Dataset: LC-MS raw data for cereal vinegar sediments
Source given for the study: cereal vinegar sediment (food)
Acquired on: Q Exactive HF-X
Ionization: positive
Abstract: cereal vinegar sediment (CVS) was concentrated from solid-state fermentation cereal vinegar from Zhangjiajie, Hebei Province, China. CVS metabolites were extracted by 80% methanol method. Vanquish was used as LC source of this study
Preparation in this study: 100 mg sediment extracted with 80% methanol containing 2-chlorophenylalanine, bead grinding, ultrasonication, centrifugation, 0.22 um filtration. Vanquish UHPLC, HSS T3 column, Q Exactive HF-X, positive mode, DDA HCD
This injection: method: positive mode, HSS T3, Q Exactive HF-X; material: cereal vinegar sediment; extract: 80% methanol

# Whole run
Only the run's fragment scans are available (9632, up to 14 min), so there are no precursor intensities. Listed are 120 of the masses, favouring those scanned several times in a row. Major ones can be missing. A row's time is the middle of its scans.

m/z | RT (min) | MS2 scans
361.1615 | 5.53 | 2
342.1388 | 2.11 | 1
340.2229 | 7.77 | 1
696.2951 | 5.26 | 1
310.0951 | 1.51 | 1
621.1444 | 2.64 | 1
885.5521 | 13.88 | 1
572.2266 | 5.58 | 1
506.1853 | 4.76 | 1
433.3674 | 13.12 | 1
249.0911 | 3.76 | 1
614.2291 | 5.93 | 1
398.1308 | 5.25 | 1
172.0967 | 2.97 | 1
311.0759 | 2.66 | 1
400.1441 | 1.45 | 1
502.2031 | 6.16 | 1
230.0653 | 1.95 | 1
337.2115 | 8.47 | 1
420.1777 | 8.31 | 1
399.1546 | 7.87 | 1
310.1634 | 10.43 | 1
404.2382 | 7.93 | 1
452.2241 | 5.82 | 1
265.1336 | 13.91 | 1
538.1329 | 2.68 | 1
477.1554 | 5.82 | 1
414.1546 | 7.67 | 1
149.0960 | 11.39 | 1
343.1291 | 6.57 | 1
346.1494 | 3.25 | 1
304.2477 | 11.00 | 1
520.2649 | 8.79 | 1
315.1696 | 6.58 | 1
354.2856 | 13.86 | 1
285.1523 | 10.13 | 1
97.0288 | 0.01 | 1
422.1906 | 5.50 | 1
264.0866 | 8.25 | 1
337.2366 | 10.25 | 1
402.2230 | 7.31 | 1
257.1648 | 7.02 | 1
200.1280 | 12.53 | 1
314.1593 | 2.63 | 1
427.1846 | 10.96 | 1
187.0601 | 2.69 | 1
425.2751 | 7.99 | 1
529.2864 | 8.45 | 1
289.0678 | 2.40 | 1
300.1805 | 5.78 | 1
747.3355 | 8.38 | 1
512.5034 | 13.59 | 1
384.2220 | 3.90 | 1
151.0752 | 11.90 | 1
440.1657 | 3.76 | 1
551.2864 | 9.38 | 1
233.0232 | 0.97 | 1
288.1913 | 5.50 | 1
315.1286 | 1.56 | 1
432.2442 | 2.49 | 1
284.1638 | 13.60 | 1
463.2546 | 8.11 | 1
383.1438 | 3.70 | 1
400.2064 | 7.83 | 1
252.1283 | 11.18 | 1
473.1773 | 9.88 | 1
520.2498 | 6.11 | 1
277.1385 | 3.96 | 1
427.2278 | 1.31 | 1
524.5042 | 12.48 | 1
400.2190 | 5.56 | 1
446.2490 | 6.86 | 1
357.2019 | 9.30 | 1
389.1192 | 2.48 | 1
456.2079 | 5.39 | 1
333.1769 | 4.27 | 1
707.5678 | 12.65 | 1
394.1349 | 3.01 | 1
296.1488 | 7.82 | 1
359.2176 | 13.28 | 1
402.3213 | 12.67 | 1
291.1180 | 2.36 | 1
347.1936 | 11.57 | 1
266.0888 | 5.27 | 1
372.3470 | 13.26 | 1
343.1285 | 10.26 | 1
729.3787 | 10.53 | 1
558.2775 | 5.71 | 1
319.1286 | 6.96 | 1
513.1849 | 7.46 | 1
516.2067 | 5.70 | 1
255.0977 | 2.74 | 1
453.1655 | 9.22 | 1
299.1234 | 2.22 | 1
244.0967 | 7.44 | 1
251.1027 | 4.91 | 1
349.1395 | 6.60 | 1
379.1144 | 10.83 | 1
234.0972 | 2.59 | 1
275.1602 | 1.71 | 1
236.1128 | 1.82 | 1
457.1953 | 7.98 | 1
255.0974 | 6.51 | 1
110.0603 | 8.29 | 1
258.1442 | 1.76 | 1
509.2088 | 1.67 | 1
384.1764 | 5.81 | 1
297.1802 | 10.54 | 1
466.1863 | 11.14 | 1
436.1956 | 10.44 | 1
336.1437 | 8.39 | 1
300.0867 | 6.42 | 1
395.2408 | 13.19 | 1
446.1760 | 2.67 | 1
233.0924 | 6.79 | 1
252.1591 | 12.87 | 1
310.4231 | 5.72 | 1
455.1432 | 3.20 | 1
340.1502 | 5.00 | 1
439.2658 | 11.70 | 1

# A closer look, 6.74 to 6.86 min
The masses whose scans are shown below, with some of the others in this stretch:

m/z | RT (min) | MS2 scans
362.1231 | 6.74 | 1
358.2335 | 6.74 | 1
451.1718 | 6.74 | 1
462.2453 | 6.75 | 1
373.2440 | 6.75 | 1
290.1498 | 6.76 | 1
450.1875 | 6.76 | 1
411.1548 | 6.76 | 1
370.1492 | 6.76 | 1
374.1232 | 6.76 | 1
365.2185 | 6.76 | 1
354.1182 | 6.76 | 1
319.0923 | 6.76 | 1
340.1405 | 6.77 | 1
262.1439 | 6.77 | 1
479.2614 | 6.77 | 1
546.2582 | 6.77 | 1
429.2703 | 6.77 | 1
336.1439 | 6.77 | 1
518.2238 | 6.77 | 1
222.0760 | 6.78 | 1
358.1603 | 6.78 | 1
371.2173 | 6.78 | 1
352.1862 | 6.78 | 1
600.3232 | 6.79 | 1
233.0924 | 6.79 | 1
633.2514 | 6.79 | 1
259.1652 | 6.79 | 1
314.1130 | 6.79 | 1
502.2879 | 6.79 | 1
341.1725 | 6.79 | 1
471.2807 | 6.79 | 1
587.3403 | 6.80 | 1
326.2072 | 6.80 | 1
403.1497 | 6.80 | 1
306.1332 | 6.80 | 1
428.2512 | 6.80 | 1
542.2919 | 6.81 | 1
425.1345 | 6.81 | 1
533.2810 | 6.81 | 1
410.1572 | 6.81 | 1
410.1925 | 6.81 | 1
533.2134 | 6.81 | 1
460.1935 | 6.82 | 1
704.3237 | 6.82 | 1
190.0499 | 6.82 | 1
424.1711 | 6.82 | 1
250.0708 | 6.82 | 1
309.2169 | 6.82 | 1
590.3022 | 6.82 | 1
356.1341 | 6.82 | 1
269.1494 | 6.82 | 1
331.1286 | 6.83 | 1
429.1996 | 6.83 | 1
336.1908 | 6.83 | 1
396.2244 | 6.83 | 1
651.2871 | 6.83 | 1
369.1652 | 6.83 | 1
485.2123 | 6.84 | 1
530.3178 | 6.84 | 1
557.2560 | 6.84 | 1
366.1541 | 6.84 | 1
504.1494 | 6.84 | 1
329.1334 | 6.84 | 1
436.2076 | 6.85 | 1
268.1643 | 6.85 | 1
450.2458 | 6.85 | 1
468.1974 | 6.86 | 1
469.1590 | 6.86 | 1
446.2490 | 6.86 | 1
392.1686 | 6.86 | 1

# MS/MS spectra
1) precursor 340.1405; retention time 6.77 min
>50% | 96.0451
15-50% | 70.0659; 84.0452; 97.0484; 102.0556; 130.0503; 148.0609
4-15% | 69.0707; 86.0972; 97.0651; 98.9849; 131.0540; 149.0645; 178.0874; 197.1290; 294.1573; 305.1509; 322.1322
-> By mass alone: 148.0609 C5H10NO4+, 130.0503 C5H8NO3+, 96.0451 C5H6NO+, 84.0452 C4H6NO+, 70.0659 C4H8N+. Formula: undetermined. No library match.

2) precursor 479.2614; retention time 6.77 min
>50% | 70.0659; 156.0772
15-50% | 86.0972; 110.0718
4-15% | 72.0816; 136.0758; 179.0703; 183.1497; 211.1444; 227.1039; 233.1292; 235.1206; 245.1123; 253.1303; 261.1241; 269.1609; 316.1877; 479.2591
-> Ion C22H35N6O6+, likely [M+H]+ of C22H34N6O6; structure open. Class: Polypeptides.

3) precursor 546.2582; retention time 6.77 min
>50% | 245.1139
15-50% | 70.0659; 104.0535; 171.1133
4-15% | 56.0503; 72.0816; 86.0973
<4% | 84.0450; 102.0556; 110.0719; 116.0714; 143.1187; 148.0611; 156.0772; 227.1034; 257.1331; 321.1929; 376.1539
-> Ion C23H40N5O8S+, likely [M+H]+ of C23H39N5O8S; structure open.

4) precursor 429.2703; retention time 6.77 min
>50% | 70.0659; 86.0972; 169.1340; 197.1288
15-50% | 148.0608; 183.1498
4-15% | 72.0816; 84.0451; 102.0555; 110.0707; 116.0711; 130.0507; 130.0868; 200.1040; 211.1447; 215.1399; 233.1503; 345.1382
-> Ion formula C20H37N4O6+; adduct and structure open. Class: Polypeptides.

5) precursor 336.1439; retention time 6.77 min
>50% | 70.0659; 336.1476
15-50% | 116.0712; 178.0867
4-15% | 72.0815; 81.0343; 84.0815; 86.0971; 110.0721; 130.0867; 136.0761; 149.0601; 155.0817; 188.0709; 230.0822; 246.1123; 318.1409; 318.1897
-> Ion C17H22NO6+, likely [M+H]+ of C17H21NO6; structure open.

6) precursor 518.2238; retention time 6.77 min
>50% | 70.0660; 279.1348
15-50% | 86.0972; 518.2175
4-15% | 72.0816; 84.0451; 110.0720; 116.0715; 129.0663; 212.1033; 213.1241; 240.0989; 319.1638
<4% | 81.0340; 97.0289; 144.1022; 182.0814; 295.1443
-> Ion C24H32N5O8+, likely [M+H]+ of C24H31N5O8; structure open.

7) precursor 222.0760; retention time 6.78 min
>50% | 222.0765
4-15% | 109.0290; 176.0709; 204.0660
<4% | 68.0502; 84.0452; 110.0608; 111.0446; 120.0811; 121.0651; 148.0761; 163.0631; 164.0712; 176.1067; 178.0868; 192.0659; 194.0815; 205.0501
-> Ion formula C11H12NO4+; adduct and structure open.

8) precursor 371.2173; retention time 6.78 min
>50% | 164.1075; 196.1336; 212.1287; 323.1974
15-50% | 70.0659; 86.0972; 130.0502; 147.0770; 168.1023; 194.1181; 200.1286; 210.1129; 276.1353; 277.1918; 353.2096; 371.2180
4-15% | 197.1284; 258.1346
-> Fragments: 323.1974 C17H27N2O4+, 212.1287 C11H18NO3+, 196.1336 C11H18NO2+, 164.1075 C10H14NO+, 147.0770 C5H11N2O3+, 86.0972 C5H12N+. Ion formula C18H31N2O6+; adduct and structure open.

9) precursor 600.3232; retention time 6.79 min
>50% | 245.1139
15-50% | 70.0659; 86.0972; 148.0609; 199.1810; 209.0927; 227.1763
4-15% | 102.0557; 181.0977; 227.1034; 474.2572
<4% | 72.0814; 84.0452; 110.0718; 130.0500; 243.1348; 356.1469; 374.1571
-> Ion C27H46N5O10+, likely [M+H]+ of C27H45N5O10; structure open. Class: Polypeptides.

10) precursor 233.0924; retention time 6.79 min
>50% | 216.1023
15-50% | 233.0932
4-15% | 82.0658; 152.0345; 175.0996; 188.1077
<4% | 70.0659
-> By mass alone: 152.0345 C7H6NO3+, 82.0658 C5H8N+. Formula: undetermined. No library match.

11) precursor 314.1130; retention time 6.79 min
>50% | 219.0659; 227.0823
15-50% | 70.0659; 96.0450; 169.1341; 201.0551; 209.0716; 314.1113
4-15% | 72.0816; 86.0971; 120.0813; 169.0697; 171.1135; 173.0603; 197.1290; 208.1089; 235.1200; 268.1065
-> Assigned ions: 227.0823 C13H11N2O2+, 219.0659 C12H11O4+, 70.0659 C4H8N+. Best ion formula, uncertain: C16H16N3O4+.

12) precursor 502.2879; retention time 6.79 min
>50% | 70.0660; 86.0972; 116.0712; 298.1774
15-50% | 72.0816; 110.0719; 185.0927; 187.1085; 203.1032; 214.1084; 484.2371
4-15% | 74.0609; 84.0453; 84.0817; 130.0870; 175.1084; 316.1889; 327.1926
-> Peaks explained: 86.0972 C5H12N+, 70.0660 C4H8N+. Ion C22H40N5O8+, likely [M+H]+ of C22H39N5O8; structure open.

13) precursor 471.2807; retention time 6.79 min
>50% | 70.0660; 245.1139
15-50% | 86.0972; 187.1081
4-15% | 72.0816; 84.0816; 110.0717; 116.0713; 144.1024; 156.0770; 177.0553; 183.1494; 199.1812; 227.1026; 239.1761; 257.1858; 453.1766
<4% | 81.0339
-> Peaks explained: 245.1139 C10H17N2O5+, 239.1761 C13H23N2O2+, 199.1812 C11H23N2O+, 187.1081 C8H15N2O3+, 86.0972 C5H12N+, 70.0660 C4H8N+. Ion C22H39N4O7+, likely [M+H]+ of C22H38N4O7; structure open. Class: Polypeptides.

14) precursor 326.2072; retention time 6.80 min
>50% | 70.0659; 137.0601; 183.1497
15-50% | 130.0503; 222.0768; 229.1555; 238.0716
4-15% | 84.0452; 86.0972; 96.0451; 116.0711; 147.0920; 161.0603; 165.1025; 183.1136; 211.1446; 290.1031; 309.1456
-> Ion C16H28N3O4+, likely [M+H]+ of C16H27N3O4; structure open.

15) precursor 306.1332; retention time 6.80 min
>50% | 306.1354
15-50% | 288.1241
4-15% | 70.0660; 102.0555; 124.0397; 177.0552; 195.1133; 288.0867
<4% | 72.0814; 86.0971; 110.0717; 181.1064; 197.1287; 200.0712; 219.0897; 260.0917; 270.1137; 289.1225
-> Fragments: 288.1241 C16H18NO4+, 177.0552 C10H9O3+. Ion formula C16H20NO5+; adduct and structure open.

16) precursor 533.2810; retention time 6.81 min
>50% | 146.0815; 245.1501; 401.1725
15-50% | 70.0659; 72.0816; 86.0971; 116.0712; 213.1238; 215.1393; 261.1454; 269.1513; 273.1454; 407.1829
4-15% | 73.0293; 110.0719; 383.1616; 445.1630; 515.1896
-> By mass alone: 146.0815 C6H12NO3+, 116.0712 C5H10NO2+, 86.0971 C5H12N+, 72.0816 C4H10N+, 70.0659 C4H8N+. Formula candidates: C23H41N4O10+, score 0.17. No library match.

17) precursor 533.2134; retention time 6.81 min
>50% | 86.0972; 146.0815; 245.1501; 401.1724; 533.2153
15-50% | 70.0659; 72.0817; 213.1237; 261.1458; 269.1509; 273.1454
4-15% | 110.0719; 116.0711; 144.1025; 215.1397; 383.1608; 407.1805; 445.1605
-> Mass differences fit C5H8O4 to 401.1724. By mass alone: 146.0815 C6H12NO3+, 116.0711 C5H10NO2+, 110.0719 C5H8N3+, 86.0972 C5H12N+, 70.0659 C4H8N+. Formula candidates: C26H33N2O10+, score 0.12. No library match.

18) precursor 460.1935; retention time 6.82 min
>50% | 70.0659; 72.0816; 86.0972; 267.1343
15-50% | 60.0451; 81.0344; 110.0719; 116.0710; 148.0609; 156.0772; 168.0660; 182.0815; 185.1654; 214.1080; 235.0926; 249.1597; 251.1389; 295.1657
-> By mass alone: 148.0609 C5H10NO4+, 110.0719 C5H8N3+, 86.0972 C5H12N+, 72.0816 C4H10N+, 70.0659 C4H8N+. Formula candidates: C20H26N7O6+, score 0.21. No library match.

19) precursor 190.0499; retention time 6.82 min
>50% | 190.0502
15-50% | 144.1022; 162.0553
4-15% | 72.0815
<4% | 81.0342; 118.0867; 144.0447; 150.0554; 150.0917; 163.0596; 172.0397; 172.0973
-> Mass differences fit CO to 162.0553. Ion C10H8NO3+, likely [M+H]+ of C10H7NO3; structure open.

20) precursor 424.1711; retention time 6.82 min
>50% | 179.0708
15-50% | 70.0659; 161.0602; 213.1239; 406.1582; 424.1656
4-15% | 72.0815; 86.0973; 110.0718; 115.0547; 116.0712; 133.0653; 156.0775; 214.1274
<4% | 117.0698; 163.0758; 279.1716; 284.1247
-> Best formula C19H25N3O8 as [M+H]+; not identified further.

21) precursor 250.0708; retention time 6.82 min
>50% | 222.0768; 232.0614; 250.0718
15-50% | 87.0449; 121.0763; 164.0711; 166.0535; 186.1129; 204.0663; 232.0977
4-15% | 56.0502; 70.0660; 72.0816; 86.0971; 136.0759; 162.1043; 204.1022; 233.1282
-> Mass differences fit H2O to 232.0614, CO to 222.0768, CH2O2 to 204.0663, C3H2O3 to 164.0711. Best ion formula, uncertain: C12H12NO5+. Another ion of the same compound would help confirm this.

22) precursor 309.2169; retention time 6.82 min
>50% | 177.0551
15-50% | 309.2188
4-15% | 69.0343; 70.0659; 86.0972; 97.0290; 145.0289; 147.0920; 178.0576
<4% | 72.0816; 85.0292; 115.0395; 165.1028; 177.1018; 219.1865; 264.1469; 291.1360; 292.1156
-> Best ion formula, uncertain: C17H29N2O3+.

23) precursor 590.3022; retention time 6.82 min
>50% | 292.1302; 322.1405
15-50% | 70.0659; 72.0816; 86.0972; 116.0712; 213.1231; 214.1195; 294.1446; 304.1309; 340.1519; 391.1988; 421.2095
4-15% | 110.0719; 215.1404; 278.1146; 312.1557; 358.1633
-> By mass alone: 116.0712 C5H10NO2+, 110.0719 C5H8N3+, 86.0972 C5H12N+, 72.0816 C4H10N+, 70.0659 C4H8N+. Formula: undetermined. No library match.

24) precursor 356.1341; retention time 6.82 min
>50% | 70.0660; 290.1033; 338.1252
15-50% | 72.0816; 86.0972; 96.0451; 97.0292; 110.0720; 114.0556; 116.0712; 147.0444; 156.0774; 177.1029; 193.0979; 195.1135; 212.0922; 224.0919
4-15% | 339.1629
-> Mass differences fit H2O to 338.1252. Peaks explained: 338.1252 C16H20NO7+, 290.1033 C15H16NO5+, 114.0556 C5H8NO2+, 70.0660 C4H8N+. Best ion formula, uncertain: C16H22NO8+.

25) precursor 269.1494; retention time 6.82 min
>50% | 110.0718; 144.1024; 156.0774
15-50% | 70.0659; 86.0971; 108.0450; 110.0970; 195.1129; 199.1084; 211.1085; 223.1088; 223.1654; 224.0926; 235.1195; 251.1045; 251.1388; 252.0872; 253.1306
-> Mass differences fit C2H7N to 224.0926, C2H6O to 223.1088. By mass alone: 144.1024 C7H14NO2+, 110.0718 C5H8N3+, 108.0450 C6H6NO+, 86.0971 C5H12N+, 70.0659 C4H8N+. Formula: undetermined. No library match.

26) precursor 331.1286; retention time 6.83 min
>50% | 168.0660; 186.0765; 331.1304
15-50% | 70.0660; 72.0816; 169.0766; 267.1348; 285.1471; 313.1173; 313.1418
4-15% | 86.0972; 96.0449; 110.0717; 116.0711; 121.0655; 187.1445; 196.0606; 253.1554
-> Best ion formula, uncertain: C17H19N2O5+.

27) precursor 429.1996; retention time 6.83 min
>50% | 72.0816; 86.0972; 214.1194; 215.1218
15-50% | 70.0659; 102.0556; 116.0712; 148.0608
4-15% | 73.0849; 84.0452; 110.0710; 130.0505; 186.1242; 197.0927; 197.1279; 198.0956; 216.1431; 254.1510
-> By mass alone: 116.0712 C5H10NO2+, 102.0556 C4H8NO2+, 86.0972 C5H12N+, 72.0816 C4H10N+, 70.0659 C4H8N+. Formula: undetermined. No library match.

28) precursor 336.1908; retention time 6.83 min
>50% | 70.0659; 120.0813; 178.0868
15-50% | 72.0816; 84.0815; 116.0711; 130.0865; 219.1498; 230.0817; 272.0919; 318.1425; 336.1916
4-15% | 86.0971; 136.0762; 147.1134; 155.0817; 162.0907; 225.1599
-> Ion C17H26N3O4+, likely [M+H]+ of C17H25N3O4; structure open.

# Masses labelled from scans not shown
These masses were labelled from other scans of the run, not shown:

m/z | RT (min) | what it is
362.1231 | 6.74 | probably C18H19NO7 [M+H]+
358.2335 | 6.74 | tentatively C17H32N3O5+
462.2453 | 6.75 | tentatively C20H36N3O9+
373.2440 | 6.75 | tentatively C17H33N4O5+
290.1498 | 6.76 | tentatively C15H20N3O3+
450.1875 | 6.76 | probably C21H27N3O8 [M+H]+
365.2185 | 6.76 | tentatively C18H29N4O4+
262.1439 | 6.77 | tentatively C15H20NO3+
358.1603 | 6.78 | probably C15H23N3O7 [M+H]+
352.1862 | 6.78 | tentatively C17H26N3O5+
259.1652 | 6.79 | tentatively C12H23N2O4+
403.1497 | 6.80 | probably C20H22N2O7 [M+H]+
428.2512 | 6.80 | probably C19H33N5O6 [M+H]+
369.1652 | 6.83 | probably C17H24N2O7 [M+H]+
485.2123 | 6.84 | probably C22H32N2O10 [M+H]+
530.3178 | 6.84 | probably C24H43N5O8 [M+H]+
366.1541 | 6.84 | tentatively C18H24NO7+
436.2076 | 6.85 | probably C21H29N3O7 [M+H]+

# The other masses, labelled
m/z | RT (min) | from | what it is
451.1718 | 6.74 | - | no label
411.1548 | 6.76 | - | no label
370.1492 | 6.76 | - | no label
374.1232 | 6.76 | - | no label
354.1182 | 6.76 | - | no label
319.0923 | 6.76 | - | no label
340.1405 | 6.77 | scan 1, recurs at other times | no label (perhaps background, or a peak's tail)
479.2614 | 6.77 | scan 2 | probably C22H34N6O6 [M+H]+
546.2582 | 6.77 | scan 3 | probably C23H39N5O8S [M+H]+
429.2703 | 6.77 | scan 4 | C20H37N4O6+
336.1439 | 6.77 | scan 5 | probably C17H21NO6 [M+H]+
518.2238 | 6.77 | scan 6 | probably C24H31N5O8 [M+H]+
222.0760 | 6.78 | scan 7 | C11H12NO4+
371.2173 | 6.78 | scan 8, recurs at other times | C18H31N2O6+ (perhaps background, or a peak's tail)
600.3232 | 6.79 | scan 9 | probably C27H45N5O10 [M+H]+
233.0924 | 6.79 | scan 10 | no label
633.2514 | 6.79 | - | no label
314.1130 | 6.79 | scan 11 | tentatively C16H16N3O4+
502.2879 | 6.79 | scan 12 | probably C22H39N5O8 [M+H]+
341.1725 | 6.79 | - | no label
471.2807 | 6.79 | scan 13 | probably C22H38N4O7 [M+H]+
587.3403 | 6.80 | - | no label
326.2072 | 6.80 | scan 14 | probably C16H27N3O4 [M+H]+
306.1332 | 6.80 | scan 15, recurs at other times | C16H20NO5+ (perhaps background, or a peak's tail)
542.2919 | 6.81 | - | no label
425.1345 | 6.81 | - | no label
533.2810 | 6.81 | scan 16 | no label
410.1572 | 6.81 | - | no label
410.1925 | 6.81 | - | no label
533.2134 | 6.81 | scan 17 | no label
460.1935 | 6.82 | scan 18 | no label
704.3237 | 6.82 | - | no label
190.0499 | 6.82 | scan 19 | probably C10H7NO3 [M+H]+
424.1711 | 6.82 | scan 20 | probably C19H25N3O8 [M+H]+
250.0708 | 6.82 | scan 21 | tentatively C12H12NO5+
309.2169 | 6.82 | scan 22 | tentatively C17H29N2O3+
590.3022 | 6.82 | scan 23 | no label
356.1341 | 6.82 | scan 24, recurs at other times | tentatively C16H22NO8+ (perhaps background, or a peak's tail)
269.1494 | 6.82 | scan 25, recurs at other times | no label (perhaps background, or a peak's tail)
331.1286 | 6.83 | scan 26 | tentatively C17H19N2O5+
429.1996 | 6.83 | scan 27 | no label
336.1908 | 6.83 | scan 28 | probably C17H25N3O4 [M+H]+
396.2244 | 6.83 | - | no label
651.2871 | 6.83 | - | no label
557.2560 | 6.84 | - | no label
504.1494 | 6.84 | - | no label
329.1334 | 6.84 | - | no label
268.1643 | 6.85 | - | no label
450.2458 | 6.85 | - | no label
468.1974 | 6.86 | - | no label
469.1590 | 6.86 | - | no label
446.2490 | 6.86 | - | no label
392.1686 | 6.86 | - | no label